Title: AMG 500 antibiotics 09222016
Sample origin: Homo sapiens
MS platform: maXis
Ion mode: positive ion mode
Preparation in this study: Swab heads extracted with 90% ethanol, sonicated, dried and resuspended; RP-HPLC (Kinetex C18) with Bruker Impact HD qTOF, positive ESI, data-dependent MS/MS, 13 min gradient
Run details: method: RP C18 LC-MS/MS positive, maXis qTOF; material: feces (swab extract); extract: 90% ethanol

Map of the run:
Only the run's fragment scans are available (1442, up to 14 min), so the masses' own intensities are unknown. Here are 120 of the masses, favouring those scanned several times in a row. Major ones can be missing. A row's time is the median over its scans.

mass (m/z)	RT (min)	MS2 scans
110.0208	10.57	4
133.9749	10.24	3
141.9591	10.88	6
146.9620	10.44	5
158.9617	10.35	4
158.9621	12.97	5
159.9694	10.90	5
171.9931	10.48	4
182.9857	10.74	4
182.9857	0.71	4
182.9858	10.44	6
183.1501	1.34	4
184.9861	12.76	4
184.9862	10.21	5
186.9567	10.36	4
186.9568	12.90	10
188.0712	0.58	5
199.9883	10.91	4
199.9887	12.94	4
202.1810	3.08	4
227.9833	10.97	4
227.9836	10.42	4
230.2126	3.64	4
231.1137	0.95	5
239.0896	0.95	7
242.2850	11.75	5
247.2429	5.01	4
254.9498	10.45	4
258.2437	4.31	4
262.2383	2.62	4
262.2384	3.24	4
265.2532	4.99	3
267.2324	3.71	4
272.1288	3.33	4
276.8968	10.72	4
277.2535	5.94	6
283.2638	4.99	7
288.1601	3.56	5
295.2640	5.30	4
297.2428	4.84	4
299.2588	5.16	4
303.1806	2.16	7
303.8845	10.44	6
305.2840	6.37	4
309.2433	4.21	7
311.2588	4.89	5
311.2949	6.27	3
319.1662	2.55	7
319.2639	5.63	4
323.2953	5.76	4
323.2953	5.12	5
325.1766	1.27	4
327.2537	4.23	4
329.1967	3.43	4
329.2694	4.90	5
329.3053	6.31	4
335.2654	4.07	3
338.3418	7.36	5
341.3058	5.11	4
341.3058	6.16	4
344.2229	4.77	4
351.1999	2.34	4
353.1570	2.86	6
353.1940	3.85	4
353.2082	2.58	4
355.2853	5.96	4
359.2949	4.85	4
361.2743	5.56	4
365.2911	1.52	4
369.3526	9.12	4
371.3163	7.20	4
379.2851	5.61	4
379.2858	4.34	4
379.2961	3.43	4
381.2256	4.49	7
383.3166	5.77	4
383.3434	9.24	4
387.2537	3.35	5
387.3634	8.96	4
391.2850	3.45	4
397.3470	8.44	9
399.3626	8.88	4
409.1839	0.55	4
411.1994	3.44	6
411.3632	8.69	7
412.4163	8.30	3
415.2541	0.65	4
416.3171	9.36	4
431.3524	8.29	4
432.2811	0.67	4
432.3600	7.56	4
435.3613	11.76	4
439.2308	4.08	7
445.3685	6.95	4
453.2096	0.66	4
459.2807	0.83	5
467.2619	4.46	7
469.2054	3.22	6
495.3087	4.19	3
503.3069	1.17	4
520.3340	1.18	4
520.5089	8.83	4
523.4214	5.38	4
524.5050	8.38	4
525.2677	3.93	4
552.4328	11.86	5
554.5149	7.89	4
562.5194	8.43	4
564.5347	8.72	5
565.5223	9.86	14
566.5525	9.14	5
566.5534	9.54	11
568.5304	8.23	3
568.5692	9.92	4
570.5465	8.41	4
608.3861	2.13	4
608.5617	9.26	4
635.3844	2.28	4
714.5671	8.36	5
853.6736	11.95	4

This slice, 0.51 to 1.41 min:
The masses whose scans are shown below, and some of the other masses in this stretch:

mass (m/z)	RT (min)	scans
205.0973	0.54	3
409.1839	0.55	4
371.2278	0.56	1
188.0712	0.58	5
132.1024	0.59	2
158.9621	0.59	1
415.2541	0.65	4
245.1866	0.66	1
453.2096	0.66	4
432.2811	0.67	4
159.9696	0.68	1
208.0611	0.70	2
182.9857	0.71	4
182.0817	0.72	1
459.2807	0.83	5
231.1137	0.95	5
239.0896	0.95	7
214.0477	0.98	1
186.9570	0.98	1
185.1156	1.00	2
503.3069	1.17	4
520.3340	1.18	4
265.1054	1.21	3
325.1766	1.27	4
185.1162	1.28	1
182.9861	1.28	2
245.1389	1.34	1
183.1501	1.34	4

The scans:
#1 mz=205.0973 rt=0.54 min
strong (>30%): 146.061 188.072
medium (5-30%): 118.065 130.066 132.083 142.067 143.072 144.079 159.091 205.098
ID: Mass differences fit NH3 to 188.072. Fragment formulas: 188.072 C11H10NO2+, 146.061 C9H8NO+, 118.065 C8H8N+. [M+H]+ of C11H12N2O2, probably Tryptophan, NC(Cc1c[nH]c2ccccc12)C(=O)O. Estimated probability 0.89. Likely class: Indoles and derivatives.
Possible structures for C11H12N2O2 [M+H]+ (probability): Tryptophan, NC(Cc1c[nH]c2ccccc12)C(=O)O 89%; not listed 11%

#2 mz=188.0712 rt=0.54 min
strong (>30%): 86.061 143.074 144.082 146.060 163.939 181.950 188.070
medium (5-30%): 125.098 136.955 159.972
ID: Comes out with scan 1, and together they fit one molecule, C11H12N2O2, as [M+H]+ there and [M+H-NH3]+ here. So this ion is probably C11H10NO2+.

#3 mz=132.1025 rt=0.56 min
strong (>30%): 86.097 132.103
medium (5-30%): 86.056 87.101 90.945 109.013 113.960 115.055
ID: Mass differences fit CH2O2 to 86.097. Ion C6H14NO2+, likely [M+H]+ of C6H13NO2; structure open. A better scan would help confirm this. Estimated probability 0.88.
Possible structures for C6H13NO2 [M+H]+ (probability): Leucine, CC(C)CC(N)C(=O)O 25%; not listed 75%

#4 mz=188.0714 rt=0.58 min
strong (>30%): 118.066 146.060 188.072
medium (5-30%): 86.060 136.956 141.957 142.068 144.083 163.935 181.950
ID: Appears at about the same time as scan 1, and the two masses fit one molecule, C11H12N2O2, as [M+H]+ there and [M+H-NH3]+ here. The ion is then C11H10NO2+.

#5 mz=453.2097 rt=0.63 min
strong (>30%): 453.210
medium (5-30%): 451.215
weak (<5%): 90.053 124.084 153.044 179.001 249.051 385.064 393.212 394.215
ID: No formula scored well. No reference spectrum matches.

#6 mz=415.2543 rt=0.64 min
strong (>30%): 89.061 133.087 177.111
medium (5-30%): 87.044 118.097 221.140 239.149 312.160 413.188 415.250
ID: [M+H]+ of C18H38O10, probably Nonaethylene glycol, OCCOCCOCCOCCOCCOCCOCCOCCOCCO. A better scan would help confirm this. Estimated probability 0.76.
Possible structures for C18H38O10 [M+H]+ (probability): Nonaethylene glycol, OCCOCCOCCOCCOCCOCCOCCOCCOCCO 76%; OCCOCCOCCOCCOCCOCC(O)CCC(CO)(CO)CO 3%; not listed 21%

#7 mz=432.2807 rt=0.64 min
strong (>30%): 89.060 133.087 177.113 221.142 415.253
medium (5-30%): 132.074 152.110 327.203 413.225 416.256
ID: Elutes with scan 6, and the two masses fit one molecule, C18H38O10, as [M+H]+ there and [M+NH4]+ here. The ion is then C18H42NO10+.

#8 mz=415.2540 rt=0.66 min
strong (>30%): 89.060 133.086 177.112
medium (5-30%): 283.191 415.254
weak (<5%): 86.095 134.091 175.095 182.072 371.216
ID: [M+H]+ of C18H38O10, probably Nonaethylene glycol, OCCOCCOCCOCCOCCOCCOCCOCCOCCO. A better scan would help confirm this. Estimated probability 0.77.
Possible structures for C18H38O10 [M+H]+ (probability): Nonaethylene glycol, OCCOCCOCCOCCOCCOCCOCCOCCOCCO 77%; not listed 23%

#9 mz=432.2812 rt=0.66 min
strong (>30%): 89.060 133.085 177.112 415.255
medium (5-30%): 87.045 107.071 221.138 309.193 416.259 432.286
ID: Elutes with scan 6, and together they fit one molecule, C18H38O10, as [M+H]+ there and [M+NH4]+ here. Mass differences fit NH3 to 415.255. Peaks explained: 415.255 C18H39O10+, 89.060 C4H9O2+. [M+NH4]+ of C18H38O10, probably Nonaethylene glycol, OCCOCCOCCOCCOCCOCCOCCOCCOCCO. Estimated probability 0.83.
Possible structures for C18H38O10 [M+NH4]+ (probability): Nonaethylene glycol, OCCOCCOCCOCCOCCOCCOCCOCCOCCO 83%; not listed 17%

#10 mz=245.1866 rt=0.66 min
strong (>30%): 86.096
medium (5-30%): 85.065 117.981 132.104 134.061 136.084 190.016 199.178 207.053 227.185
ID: Ion C12H25N2O3+, likely [M+H]+ of C12H24N2O3; structure open. Estimated probability 0.90.
Possible structures for C12H24N2O3 [M+H]+ (probability): Leucylleucine, CC(C)CC(N)C(=O)NC(CC(C)C)C(=O)O 26%; H-Leu-Ile-OH, CCC(C)C(NC(=O)C(N)CC(C)C)C(=O)O 13%; H-Ile-Leu-OH, CCC(C)C(N)C(=O)NC(CC(C)C)C(=O)O 4%; Isoleucylisoleucine, CCC(C)C(N)C(=O)NC(C(=O)O)C(C)CC 4%; not listed 53%

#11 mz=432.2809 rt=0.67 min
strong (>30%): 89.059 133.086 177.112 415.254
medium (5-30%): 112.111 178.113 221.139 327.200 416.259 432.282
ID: Appears at about the same time as scan 6, and together they fit one molecule, C18H38O10, as [M+H]+ there and [M+NH4]+ here. Mass differences fit NH3 to 415.254. Fragments: 415.254 C18H39O10+, 89.059 C4H9O2+. [M+NH4]+ of C18H38O10, probably Nonaethylene glycol, OCCOCCOCCOCCOCCOCCOCCOCCOCCO. Estimated probability 0.84.
Possible structures for C18H38O10 [M+NH4]+ (probability): Nonaethylene glycol, OCCOCCOCCOCCOCCOCCOCCOCCOCCO 84%; not listed 16%

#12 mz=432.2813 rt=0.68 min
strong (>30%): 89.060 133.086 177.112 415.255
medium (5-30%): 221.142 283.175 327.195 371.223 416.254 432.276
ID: Elutes with scan 6, and together they fit one molecule, C18H38O10, as [M+H]+ there and [M+NH4]+ here. Mass differences fit NH3 to 415.255. [M+NH4]+ of C18H38O10, probably Nonaethylene glycol, OCCOCCOCCOCCOCCOCCOCCOCCOCCO. Estimated probability 0.83.
Possible structures for C18H38O10 [M+NH4]+ (probability): Nonaethylene glycol, OCCOCCOCCOCCOCCOCCOCCOCCOCCO 83%; not listed 17%

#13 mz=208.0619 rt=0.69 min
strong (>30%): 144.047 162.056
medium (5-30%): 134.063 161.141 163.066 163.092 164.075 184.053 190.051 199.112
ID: Mass differences fit H2O to 190.051, CH2O2 to 162.056, CH2O2 + H2O to 144.047. Best ion formula, uncertain: C10H10NO4+. Estimated probability 0.79.

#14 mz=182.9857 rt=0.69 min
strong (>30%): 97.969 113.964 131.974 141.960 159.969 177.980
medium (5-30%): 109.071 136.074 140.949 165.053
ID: Likely inorganic or metal-containing ion. Estimated probability 0.80.

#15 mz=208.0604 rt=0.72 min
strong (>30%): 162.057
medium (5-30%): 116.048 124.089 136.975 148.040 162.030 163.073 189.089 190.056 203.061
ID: Mass differences fit C2H4O2 to 148.040. Best ion formula, uncertain: C10H10NO4+.

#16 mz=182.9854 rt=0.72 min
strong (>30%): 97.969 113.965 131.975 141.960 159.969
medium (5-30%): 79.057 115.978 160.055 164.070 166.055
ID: Likely inorganic or metal-containing ion. Estimated probability 0.80.

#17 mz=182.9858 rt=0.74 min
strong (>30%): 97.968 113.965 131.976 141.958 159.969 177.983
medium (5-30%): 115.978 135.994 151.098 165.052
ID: Likely inorganic or metal-containing ion. Estimated probability 0.80.

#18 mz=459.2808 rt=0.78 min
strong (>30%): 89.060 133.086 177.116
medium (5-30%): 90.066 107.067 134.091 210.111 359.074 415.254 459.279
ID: [M+H]+ of C20H42O11, probably decaethylene glycol, OCCOCCOCCOCCOCCOCCOCCOCCOCCOCCO. Estimated probability 0.82.
Possible structures for C20H42O11 [M+H]+ (probability): decaethylene glycol, OCCOCCOCCOCCOCCOCCOCCOCCOCCOCCO 82%; not listed 18%

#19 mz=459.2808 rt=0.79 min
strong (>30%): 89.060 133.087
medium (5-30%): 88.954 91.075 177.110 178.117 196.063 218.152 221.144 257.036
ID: [M+H]+ of C20H42O11, probably decaethylene glycol, OCCOCCOCCOCCOCCOCCOCCOCCOCCOCCO.

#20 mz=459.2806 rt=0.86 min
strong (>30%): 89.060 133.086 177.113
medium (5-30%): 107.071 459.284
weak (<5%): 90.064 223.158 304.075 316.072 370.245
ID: [M+H]+ of C20H42O11, probably decaethylene glycol, OCCOCCOCCOCCOCCOCCOCCOCCOCCOCCO. Estimated probability 0.86.
Possible structures for C20H42O11 [M+H]+ (probability): decaethylene glycol, OCCOCCOCCOCCOCCOCCOCCOCCOCCOCCO 86%; not listed 14%

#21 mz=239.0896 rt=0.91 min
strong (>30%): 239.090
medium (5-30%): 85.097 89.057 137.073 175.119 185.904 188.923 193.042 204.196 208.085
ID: Best ion formula, uncertain: C10H16NaO5+. Another ion of the same compound would help confirm this. Some main peaks are unassigned, so the spectrum may be mixed.

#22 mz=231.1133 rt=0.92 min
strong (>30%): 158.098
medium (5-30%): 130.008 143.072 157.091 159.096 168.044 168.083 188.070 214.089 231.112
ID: [M+H]+ of C13H14N2O2; a weak lead is Tetrahydroharman-3-carboxylic acid, CC1NC(C(=O)O)Cc2c1[nH]c1ccccc21 or something close to it. Estimated probability 0.58.
Possible structures for C13H14N2O2 [M+H]+ (probability): Tetrahydroharman-3-carboxylic acid, CC1NC(C(=O)O)Cc2c1[nH]c1ccccc21 43%; N-[2-(2-methyl-1H-indol-3-yl)ethyl]-2-oxoacetamide, Cc1[nH]c2ccccc2c1CCNC(=O)C=O 12%; not listed 45%

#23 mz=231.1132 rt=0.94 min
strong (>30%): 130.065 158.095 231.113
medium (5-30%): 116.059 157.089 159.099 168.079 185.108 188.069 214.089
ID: Mass differences fit CH2O2 to 185.108. Ion formula C13H15N2O2+; adduct and structure open.

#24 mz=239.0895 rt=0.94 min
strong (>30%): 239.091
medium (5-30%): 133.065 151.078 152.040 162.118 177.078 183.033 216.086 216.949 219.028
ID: Best ion formula, uncertain: C10H16NaO5+. Another ion of the same compound would help confirm this. Some main peaks are unassigned, so the spectrum may be mixed.

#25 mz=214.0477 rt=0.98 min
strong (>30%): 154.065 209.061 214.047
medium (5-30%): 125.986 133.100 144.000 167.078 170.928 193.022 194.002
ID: Best ion formula, uncertain: C10H9NNaO3+. Another ion of the same compound would help confirm this. Some main peaks are unassigned, so the spectrum may be mixed.

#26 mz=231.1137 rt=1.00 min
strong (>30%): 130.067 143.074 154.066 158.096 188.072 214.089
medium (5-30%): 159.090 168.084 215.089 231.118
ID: Ion formula C13H15N2O2+; adduct and structure open.

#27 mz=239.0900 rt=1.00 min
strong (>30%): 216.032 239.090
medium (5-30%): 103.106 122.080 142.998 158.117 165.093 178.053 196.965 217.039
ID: Best ion formula, uncertain: C10H16NaO5+. Another ion of the same compound would help confirm this.

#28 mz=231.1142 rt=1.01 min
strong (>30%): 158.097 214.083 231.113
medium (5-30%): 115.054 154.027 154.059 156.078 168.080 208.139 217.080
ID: Assigned product ions: 158.097 C11H12N+, 115.054 C9H7+. Ion C13H15N2O2+, likely [M+H]+ of C13H14N2O2; structure open.

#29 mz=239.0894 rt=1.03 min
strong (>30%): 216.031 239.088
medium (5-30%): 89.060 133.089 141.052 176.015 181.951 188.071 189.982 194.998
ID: Small ions: 89.060 C4H9O2+. No formula scored well. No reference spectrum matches.

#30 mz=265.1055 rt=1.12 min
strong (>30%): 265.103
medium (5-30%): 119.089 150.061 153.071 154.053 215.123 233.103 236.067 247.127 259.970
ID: Small ions: 153.071 C12H9+. No formula scored well. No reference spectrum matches.

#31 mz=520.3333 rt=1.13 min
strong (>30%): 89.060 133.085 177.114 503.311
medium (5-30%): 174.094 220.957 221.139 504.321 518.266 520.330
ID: [M+NH4]+ of C22H46O12, probably undecaethylene glycol, OCCOCCOCCOCCOCCOCCOCCOCCOCCOCCOCCO. Estimated probability 0.83.
Possible structures for C22H46O12 [M+NH4]+ (probability): undecaethylene glycol, OCCOCCOCCOCCOCCOCCOCCOCCOCCOCCOCCO 83%; not listed 17%

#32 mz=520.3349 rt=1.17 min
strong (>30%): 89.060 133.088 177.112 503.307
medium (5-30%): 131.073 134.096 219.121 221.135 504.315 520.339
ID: [M+NH4]+ of C22H46O12, probably undecaethylene glycol, OCCOCCOCCOCCOCCOCCOCCOCCOCCOCCOCCO. Estimated probability 0.88. Likely class: Organooxygen compounds.
Possible structures for C22H46O12 [M+NH4]+ (probability): undecaethylene glycol, OCCOCCOCCOCCOCCOCCOCCOCCOCCOCCOCCO 88%; not listed 12%

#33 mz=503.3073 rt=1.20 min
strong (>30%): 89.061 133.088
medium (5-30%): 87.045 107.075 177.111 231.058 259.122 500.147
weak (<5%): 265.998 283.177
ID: Appears at about the same time as scan 31, and together they fit one molecule, C22H46O12, as [M+NH4]+ there and [M+H]+ here. So this ion is probably C22H47O12+.

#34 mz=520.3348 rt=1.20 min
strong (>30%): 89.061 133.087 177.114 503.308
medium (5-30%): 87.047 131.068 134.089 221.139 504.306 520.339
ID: Mass differences fit NH3 to 503.308. Fragments: 503.308 C22H47O12+, 221.139 C10H21O5+, 177.114 C8H17O4+, 89.061 C4H9O2+. undecaethylene glycol, OCCOCCOCCOCCOCCOCCOCCOCCOCCOCCOCCO; C22H46O12, [M+NH4]+. No standard was run. Estimated probability 0.91.
Possible structures for C22H46O12 [M+NH4]+ (probability): undecaethylene glycol, OCCOCCOCCOCCOCCOCCOCCOCCOCCOCCOCCO 91%; not listed 9%

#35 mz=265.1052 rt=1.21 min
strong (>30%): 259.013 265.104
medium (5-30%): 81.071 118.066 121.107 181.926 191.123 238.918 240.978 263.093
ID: Small ions: 118.066 C8H8N+, 81.071 C6H9+. No formula scored well. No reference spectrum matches.

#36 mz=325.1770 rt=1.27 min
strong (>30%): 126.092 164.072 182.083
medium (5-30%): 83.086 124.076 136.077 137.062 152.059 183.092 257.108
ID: Assigned ions: 182.083 C9H12NO3+, 164.072 C9H10NO2+, 126.092 C7H12NO+. Best ion formula, uncertain: C16H25N2O5+. Estimated probability 0.59.
Possible structures for C16H24N2O5 [M+H]+ (probability): O=C(NCCCCCCO)On1c(O)c2c(c1O)C1CCC2C1 14%; not listed 86%

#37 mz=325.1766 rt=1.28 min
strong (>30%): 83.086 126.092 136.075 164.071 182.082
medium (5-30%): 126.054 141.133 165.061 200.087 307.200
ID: Peaks explained: 182.082 C9H12NO3+, 164.071 C9H10NO2+, 136.075 C8H10NO+, 126.092 C7H12NO+, 83.086 C6H11+. Best ion formula, uncertain: C16H25N2O5+. Estimated probability 0.74.

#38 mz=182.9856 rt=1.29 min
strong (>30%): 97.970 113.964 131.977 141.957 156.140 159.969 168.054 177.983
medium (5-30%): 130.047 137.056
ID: Likely inorganic or metal-containing ion. Estimated probability 0.80.

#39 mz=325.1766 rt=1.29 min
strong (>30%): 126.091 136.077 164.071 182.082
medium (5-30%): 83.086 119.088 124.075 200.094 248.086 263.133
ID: Assigned product ions: 182.082 C9H12NO3+, 164.071 C9H10NO2+, 126.091 C7H12NO+. Best ion formula, uncertain: C16H25N2O5+. Estimated probability 0.59.

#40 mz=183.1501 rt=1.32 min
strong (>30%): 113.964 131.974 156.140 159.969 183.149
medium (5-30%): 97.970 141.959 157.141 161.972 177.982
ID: Mass differences fit HCN to 156.140. Ion C10H19N2O+, likely [M+H]+ of C10H18N2O; structure open. Some main peaks are unassigned, so the spectrum may be mixed.

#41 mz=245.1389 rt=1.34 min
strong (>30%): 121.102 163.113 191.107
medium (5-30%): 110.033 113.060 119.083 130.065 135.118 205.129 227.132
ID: Mass differences fit 3 H2O to 191.107. Best ion formula, uncertain: C12H21O5+. Another ion of the same compound would help confirm this.

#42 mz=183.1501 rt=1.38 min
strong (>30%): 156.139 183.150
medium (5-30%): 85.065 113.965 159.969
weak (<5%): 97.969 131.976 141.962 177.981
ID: Mass differences fit HCN to 156.139. Ion C10H19N2O+, likely [M+H]+ of C10H18N2O; structure open. A better scan would help confirm this. Estimated probability 0.86.

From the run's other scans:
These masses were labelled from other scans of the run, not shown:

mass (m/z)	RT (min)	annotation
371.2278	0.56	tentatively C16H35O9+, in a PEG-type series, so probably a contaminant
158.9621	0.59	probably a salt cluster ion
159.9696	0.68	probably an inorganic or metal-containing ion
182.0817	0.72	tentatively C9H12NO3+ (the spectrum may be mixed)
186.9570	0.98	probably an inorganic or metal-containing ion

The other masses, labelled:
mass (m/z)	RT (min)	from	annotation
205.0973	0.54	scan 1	likely Tryptophan, C11H12N2O2 [M+H]+
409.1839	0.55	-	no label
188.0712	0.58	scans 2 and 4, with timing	probably [M+H-NH3]+ of the molecule that gives 205.0973 (likely Tryptophan)
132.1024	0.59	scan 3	probably C6H13NO2 [M+H]+
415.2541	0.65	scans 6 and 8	likely Nonaethylene glycol, C18H38O10 [M+H]+, usually a lab contaminant
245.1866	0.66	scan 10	probably C12H24N2O3 [M+H]+
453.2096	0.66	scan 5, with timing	probably [M+K]+ of the molecule that gives 415.2541 (likely Nonaethylene glycol), usually a lab contaminant
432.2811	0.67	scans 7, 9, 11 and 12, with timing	probably [M+NH4]+ of the molecule that gives 415.2541 (likely Nonaethylene glycol), usually a lab contaminant
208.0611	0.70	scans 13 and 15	tentatively C10H10NO4+
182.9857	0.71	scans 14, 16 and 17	probably an inorganic or metal-containing ion
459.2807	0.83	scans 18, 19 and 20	likely decaethylene glycol, C20H42O11 [M+H]+, usually a lab contaminant
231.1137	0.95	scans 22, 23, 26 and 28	tentatively Tetrahydroharman-3-carboxylic acid or an isomer, C13H14N2O2 [M+H]+
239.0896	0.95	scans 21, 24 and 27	tentatively C10H16NaO5+ (the spectrum may be mixed)
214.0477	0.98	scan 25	tentatively C10H9NNaO3+ (the spectrum may be mixed)
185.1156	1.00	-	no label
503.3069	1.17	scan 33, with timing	probably [M+H]+ of the molecule that gives 520.3340 (likely undecaethylene glycol), usually a lab contaminant
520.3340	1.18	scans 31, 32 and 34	likely undecaethylene glycol, C22H46O12 [M+NH4]+, usually a lab contaminant
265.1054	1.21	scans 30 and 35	no label
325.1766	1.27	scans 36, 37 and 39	tentatively C16H25N2O5+
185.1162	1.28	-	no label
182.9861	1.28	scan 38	probably an inorganic or metal-containing ion
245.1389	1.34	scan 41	tentatively C12H21O5+
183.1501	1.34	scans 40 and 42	probably C10H18N2O [M+H]+ (the spectrum may be mixed)

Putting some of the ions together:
- At 0.54 min, 2 masses probably come from one molecule, likely Tryptophan (C11H12N2O2): 205.0973 [M+H]+ and 188.0712 [M+H-NH3]+.
- At 0.65 min, 3 masses probably come from one molecule, likely Nonaethylene glycol (C18H38O10), usually a lab contaminant: 415.2541 [M+H]+, 432.2811 [M+NH4]+ and 453.2096 [M+K]+.
- At 1.18 min, 2 masses probably come from one molecule, likely undecaethylene glycol (C22H46O12), usually a lab contaminant: 520.3340 [M+NH4]+ and 503.3069 [M+H]+.